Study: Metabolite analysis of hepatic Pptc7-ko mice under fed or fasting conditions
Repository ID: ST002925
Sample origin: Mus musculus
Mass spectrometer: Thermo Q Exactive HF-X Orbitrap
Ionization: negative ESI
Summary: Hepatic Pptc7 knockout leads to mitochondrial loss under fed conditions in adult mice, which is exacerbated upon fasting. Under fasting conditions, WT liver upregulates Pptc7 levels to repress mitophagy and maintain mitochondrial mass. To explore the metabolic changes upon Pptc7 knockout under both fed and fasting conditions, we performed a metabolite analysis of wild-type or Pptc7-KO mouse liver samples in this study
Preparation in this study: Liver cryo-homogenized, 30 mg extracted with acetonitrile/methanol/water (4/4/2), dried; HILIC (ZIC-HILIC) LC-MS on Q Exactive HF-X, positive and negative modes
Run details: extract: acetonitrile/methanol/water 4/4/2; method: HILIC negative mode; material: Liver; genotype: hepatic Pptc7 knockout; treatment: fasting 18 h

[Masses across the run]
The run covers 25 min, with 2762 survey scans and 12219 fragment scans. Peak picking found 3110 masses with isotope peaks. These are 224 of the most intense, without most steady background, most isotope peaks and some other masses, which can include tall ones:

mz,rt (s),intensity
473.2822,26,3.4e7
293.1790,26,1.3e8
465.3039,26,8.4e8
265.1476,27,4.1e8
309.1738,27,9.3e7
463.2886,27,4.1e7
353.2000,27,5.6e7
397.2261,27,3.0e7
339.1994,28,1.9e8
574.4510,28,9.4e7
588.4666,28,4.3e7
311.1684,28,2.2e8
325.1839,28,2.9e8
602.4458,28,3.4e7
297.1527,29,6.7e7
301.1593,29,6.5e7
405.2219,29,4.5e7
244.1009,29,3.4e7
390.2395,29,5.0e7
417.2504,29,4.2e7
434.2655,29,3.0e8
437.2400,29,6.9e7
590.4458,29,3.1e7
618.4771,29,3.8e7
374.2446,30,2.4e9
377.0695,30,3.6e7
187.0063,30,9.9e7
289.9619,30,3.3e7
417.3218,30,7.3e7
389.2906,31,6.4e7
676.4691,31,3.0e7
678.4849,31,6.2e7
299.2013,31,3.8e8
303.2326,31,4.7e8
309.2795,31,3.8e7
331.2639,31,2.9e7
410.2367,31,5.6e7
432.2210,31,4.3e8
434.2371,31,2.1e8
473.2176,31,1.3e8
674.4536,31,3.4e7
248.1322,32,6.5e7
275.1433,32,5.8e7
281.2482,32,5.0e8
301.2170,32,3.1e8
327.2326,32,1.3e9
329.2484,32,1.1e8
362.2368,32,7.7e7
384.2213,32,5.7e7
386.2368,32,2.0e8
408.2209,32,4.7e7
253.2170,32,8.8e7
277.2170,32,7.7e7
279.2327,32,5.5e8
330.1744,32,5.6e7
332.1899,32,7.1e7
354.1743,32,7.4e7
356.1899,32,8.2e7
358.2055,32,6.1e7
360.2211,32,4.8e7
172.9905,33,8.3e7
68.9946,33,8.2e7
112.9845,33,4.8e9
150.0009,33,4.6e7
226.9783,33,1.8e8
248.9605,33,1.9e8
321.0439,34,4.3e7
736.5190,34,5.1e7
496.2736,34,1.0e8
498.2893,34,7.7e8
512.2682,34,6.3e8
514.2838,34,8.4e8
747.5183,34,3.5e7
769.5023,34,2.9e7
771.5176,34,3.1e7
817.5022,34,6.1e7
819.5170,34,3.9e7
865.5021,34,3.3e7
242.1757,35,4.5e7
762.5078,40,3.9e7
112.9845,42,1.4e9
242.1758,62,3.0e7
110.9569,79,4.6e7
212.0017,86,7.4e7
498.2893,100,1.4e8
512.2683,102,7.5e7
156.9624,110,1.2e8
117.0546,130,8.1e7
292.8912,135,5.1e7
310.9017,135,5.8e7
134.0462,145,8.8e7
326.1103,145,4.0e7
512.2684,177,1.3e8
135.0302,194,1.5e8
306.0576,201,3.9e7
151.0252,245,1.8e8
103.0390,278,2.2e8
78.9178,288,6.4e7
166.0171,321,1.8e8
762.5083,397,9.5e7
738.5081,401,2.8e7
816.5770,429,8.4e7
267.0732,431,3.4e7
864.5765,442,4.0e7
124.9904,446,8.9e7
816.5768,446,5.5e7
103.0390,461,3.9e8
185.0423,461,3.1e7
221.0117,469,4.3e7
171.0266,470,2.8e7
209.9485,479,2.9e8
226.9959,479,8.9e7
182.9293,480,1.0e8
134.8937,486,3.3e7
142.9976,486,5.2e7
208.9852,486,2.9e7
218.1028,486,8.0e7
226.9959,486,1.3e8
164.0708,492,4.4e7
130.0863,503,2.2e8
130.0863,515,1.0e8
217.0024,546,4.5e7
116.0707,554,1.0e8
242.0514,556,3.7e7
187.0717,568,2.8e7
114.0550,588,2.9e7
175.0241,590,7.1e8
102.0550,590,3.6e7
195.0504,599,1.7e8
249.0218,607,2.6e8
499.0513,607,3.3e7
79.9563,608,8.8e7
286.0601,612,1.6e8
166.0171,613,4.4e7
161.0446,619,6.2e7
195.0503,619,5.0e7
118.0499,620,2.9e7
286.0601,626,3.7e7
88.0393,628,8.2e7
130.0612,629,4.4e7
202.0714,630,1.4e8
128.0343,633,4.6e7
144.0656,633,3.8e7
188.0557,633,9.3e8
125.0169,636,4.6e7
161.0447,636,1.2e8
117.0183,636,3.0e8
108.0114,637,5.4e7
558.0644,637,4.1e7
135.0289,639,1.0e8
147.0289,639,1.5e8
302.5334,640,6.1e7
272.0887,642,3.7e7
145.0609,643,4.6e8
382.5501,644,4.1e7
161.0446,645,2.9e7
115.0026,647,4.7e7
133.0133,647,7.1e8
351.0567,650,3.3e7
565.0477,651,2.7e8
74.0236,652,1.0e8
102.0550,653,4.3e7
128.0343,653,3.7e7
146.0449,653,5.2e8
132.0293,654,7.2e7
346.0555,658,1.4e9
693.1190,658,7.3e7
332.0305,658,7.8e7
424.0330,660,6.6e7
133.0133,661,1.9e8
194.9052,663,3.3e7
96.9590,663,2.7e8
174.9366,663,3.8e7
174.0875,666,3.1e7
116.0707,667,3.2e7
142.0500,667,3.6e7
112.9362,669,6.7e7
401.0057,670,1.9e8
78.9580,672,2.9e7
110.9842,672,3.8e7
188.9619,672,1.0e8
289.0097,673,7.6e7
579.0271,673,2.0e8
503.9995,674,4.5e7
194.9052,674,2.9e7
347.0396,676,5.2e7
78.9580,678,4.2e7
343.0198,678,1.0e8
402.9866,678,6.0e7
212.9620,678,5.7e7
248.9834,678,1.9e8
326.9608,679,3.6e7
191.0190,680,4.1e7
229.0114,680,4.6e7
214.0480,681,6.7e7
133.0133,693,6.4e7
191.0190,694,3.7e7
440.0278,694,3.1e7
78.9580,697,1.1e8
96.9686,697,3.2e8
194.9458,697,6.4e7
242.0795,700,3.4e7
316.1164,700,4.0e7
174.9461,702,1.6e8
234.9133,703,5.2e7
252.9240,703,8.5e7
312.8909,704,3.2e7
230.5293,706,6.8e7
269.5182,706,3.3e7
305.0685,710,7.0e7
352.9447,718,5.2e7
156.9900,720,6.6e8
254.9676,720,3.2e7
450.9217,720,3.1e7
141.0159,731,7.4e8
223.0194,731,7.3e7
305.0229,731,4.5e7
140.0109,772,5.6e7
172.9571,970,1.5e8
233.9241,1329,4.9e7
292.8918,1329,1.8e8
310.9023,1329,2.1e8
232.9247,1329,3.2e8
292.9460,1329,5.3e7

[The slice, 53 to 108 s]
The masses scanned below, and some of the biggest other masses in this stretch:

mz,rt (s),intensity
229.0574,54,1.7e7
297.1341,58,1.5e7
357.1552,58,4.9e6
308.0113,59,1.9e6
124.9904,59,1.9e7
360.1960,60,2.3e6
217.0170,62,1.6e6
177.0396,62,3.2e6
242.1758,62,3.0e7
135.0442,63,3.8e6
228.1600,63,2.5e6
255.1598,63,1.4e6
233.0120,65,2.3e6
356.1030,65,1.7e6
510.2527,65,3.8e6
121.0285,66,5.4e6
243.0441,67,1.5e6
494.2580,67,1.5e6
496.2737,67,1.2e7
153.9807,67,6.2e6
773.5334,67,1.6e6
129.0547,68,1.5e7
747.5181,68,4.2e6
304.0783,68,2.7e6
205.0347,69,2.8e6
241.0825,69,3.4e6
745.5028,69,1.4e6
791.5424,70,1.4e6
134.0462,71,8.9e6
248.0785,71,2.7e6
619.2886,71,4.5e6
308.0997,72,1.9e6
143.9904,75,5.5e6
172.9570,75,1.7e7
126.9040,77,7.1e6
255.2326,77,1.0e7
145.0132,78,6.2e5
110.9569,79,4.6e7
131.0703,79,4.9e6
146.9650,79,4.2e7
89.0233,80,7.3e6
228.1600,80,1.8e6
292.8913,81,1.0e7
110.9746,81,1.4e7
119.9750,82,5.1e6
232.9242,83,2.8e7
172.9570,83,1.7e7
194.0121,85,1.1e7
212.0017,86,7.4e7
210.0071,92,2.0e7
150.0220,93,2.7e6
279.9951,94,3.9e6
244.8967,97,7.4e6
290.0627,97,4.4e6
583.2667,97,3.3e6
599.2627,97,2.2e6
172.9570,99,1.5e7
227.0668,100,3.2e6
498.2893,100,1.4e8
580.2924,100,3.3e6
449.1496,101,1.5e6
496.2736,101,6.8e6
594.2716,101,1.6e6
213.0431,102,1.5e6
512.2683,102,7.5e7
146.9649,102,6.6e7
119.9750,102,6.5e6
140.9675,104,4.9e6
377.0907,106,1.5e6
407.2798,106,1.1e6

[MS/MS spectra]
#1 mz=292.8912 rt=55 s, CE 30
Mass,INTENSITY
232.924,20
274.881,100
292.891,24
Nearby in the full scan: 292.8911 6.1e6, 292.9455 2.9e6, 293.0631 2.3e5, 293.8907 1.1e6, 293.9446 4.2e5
Best ion formula, uncertain: C5H3Cl2O8S-. Confidence 0.70.
Assigned peaks: 232.924: C4H3Cl2O7- (COS lost); 274.881: C5HCl2O7S- (H2O lost); 292.891: C5H3Cl2O8S- (precursor)

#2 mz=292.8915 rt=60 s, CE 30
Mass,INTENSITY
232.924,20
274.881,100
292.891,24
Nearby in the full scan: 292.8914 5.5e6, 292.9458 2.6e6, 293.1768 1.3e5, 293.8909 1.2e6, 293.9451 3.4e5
Likely inorganic or metal-containing ion. This scan alone may not settle the call. Confidence 0.78.

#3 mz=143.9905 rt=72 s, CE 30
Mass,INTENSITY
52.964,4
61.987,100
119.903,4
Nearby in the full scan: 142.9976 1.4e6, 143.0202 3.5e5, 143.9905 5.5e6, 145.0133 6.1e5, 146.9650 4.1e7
Probably not a sample metabolite as such: salt cluster ion, C2H3NO5Na-. This scan alone may not settle the call. Confidence 0.94.

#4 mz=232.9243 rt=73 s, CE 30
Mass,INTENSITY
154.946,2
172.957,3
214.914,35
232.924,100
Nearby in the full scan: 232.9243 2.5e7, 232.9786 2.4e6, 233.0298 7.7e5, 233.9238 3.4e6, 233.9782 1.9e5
Likely inorganic or metal-containing ion. Confidence 0.80.

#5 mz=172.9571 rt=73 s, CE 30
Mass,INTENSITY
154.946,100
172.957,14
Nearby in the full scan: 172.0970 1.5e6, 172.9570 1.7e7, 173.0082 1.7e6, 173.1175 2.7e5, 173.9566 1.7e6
Likely inorganic or metal-containing ion. Confidence 0.80.

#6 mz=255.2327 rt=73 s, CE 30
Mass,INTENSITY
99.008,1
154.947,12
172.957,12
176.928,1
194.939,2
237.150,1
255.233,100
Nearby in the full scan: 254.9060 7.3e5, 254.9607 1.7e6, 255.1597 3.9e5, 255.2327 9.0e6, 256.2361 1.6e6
Likely formula C16H32O2 ([M-H]-, ion C16H31O2-).

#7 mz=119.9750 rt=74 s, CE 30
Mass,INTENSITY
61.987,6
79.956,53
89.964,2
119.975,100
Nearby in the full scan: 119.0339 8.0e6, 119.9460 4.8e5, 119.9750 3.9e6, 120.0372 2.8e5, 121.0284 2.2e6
Best ion formula, uncertain: C2H2NO3S-. Confidence 0.84.

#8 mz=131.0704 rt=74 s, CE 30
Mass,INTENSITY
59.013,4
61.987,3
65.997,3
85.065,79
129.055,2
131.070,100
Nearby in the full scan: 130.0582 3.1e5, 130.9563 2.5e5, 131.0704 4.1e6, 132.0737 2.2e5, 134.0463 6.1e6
Ion formula C6H11O3-; adduct and structure open. Confidence 1.00.
Assigned peaks: 59.013: C2H3O2- (C4H8O lost); 85.065: C5H9O- (CH2O2 lost); 131.070: C6H11O3- (precursor)

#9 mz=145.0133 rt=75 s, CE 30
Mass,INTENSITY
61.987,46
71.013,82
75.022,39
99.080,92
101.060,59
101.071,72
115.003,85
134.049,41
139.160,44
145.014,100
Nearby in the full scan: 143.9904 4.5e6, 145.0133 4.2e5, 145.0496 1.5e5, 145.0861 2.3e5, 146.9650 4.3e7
Best ion formula, uncertain: C5H5O5-. This scan alone may not settle the call. The spectrum may be mixed.

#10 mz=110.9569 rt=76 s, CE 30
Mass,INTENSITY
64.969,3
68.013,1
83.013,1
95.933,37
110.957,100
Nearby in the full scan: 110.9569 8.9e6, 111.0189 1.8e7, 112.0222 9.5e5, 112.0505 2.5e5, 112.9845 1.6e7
Likely inorganic or metal-containing ion. Confidence 0.80. The spectrum may be mixed.

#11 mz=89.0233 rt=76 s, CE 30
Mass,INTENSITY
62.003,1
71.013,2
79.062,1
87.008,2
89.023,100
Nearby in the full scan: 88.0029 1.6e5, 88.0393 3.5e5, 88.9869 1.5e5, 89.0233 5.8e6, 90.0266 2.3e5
Likely formula C3H6O3 ([M-H]-, ion C3H5O3-).

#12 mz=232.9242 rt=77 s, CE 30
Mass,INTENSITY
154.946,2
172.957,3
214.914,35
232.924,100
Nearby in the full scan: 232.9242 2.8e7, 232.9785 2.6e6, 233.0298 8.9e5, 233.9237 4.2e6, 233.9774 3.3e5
Likely inorganic or metal-containing ion. Confidence 0.80.

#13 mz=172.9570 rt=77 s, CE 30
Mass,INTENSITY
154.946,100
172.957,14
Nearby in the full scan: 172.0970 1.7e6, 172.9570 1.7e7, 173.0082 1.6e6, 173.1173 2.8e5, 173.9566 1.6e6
Likely inorganic or metal-containing ion. Confidence 0.80.

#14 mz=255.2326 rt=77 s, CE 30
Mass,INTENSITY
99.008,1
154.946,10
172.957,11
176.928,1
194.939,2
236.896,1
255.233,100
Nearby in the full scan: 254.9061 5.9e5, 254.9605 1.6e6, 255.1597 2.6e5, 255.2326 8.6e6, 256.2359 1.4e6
Likely formula C16H32O2 ([M-H]-, ion C16H31O2-).

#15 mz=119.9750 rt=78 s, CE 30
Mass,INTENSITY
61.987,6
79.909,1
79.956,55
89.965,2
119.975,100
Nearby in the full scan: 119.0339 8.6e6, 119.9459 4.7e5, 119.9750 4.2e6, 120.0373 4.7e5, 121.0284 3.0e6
Best ion formula, uncertain: C2H2NO3S-. Confidence 0.84.
Assigned peaks: 89.965: CNO2S- (CH2O lost); 119.975: C2H2NO3S- (precursor)

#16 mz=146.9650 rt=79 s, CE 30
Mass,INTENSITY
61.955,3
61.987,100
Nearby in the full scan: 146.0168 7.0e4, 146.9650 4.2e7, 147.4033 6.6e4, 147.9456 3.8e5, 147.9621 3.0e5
Likely inorganic or metal-containing ion. Confidence 0.65.

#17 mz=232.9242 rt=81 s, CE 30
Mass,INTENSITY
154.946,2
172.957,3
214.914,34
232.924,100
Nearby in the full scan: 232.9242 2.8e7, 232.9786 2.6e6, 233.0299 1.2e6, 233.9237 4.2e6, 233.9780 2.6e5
Likely inorganic or metal-containing ion. Confidence 0.80.

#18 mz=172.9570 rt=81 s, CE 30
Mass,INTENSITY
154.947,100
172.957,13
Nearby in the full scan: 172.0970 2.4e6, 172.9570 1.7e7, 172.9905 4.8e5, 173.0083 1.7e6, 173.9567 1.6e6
Likely inorganic or metal-containing ion. Confidence 0.80.

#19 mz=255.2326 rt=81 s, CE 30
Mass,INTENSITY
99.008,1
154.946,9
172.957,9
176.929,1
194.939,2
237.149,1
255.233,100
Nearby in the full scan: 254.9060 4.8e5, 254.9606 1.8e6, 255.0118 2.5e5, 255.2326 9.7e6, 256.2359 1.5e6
Likely formula C16H32O2 ([M-H]-, ion C16H31O2-).

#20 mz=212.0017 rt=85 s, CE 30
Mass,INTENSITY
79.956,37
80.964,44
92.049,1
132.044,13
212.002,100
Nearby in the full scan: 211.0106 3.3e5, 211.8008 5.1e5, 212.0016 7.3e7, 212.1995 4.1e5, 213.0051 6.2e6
Ion formula C8H6NO4S-; adduct and structure open. Confidence 1.00. Class: Organic sulfuric acids and derivatives.
Assigned peaks: 80.964: HO3S-; 132.044: C8H6NO- (SO3 lost); 212.002: C8H6NO4S- (precursor)

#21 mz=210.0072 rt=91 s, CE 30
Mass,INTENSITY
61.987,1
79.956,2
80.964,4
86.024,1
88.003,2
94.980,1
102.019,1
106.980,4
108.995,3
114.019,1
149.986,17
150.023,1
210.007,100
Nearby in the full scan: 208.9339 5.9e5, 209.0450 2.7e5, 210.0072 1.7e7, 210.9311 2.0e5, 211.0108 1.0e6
Ion formula C5H8NO6S-; adduct and structure open. Confidence 1.00. Class: Carboxylic acids and derivatives.
Assigned peaks: 80.964: HO3S-; 88.003: C2H2NO3-; 94.980: CH3O3S-; 102.019: C3H4NO3-; 106.980: C2H3O3S-; 108.995: C2H5O3S-; 149.986: C3H4NO4S- (C2H4O2 lost); 210.007: C5H8NO6S- (precursor)

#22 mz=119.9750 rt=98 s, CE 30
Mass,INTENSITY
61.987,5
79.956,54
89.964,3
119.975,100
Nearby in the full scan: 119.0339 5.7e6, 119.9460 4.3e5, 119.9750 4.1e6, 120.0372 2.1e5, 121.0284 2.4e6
Likely formula C2H3NO3S ([M-H]-, ion C2H2NO3S-). Confidence 0.84.
Assigned peaks: 89.964: CNO2S- (CH2O lost); 119.975: C2H2NO3S- (precursor)
Structure candidates for C2H3NO3S [M-H]-, most likely first: cyanomethanesulfonic acid, N#CCS(=O)(=O)O, p=0.11; oxirene-2-sulfonamide, NS(=O)(=O)C1=CO1, p=0.04; not listed, p=0.85

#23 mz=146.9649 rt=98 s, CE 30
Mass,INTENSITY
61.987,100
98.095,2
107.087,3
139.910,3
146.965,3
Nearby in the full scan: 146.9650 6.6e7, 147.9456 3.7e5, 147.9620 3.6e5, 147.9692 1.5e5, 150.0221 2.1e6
Likely inorganic or metal-containing ion. Confidence 0.65.

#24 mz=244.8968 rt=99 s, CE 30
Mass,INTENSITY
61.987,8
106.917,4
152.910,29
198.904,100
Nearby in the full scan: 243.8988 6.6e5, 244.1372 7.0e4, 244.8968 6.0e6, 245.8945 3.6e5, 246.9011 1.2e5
Likely inorganic or metal-containing ion. Confidence 0.80.

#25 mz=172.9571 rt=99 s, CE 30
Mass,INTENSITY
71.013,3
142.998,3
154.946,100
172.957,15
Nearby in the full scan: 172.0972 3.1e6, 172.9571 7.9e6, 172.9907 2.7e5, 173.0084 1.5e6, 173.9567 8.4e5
Likely inorganic or metal-containing ion. Confidence 0.80.

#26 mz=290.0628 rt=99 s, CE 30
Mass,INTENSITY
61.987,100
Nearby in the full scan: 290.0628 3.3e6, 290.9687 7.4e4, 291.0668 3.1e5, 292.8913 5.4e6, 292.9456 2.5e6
Likely inorganic or metal-containing ion. Confidence 0.80.

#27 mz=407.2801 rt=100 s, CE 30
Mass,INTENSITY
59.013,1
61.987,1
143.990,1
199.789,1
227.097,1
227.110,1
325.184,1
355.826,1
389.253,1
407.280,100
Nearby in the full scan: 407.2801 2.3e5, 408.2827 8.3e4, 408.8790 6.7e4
Best ion formula, uncertain: C24H39O5-. This scan alone may not settle the call.

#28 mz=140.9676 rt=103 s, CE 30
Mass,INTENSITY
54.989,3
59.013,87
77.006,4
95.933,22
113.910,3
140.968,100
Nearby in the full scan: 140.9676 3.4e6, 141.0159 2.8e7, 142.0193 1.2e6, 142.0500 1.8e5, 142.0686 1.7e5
Ion formula C2H5O3S2-; adduct and structure open. Confidence 0.91.
Assigned peaks: 59.013: C2H3O2- (H2OS2 lost); 77.006: C2H5OS- (O2S lost); 140.968: C2H5O3S2- (precursor)

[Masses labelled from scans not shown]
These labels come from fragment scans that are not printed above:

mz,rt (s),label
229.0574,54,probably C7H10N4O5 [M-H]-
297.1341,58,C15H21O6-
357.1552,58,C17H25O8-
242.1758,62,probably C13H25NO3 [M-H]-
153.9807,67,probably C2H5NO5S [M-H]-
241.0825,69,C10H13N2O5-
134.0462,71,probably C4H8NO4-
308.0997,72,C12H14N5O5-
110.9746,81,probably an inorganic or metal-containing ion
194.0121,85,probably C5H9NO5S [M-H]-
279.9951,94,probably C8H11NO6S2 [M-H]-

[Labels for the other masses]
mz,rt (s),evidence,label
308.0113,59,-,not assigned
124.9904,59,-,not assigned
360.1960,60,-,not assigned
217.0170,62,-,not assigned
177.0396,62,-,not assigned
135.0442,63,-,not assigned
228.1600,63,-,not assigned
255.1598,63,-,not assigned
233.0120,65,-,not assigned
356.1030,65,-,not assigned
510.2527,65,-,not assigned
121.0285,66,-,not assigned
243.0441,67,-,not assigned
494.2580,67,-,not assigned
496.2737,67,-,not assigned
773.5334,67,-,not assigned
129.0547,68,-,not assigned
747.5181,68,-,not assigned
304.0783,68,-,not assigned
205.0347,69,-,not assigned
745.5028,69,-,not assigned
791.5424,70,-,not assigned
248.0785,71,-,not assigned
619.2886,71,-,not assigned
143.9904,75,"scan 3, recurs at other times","probably a salt cluster ion (perhaps background, or a peak's tail)"
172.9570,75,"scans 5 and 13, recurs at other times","probably an inorganic or metal-containing ion (perhaps background, or a peak's tail)"
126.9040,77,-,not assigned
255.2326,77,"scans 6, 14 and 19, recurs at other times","probably C16H32O2 [M-H]- (perhaps background, or a peak's tail)"
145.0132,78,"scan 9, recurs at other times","tentatively C5H5O5- (the spectrum may be mixed) (perhaps background, or a peak's tail)"
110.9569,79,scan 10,probably an inorganic or metal-containing ion
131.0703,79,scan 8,C6H11O3-
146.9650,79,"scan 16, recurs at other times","probably an inorganic or metal-containing ion (perhaps background, or a peak's tail)"
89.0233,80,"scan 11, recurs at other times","probably C3H6O3 [M-H]- (perhaps background, or a peak's tail)"
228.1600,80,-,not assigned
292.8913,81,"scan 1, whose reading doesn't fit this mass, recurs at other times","not assigned (perhaps background, or a peak's tail)"
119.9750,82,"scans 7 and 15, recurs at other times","tentatively C2H2NO3S- (perhaps background, or a peak's tail)"
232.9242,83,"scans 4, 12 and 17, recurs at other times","probably an inorganic or metal-containing ion (perhaps background, or a peak's tail)"
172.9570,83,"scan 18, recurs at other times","probably an inorganic or metal-containing ion (perhaps background, or a peak's tail)"
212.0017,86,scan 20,C8H6NO4S-
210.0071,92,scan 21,C5H8NO6S-
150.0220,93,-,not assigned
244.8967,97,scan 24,probably an inorganic or metal-containing ion
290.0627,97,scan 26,probably an inorganic or metal-containing ion
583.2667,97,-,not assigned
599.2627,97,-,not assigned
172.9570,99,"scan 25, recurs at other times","probably an inorganic or metal-containing ion (perhaps background, or a peak's tail)"
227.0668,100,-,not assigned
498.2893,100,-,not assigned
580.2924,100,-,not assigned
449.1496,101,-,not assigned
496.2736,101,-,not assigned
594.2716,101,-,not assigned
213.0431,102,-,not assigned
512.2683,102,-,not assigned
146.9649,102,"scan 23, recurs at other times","probably an inorganic or metal-containing ion (perhaps background, or a peak's tail)"
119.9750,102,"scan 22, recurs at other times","probably C2H3NO3S [M-H]- (perhaps background, or a peak's tail)"
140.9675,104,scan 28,C2H5O3S2-
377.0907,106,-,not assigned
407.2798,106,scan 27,tentatively C24H39O5-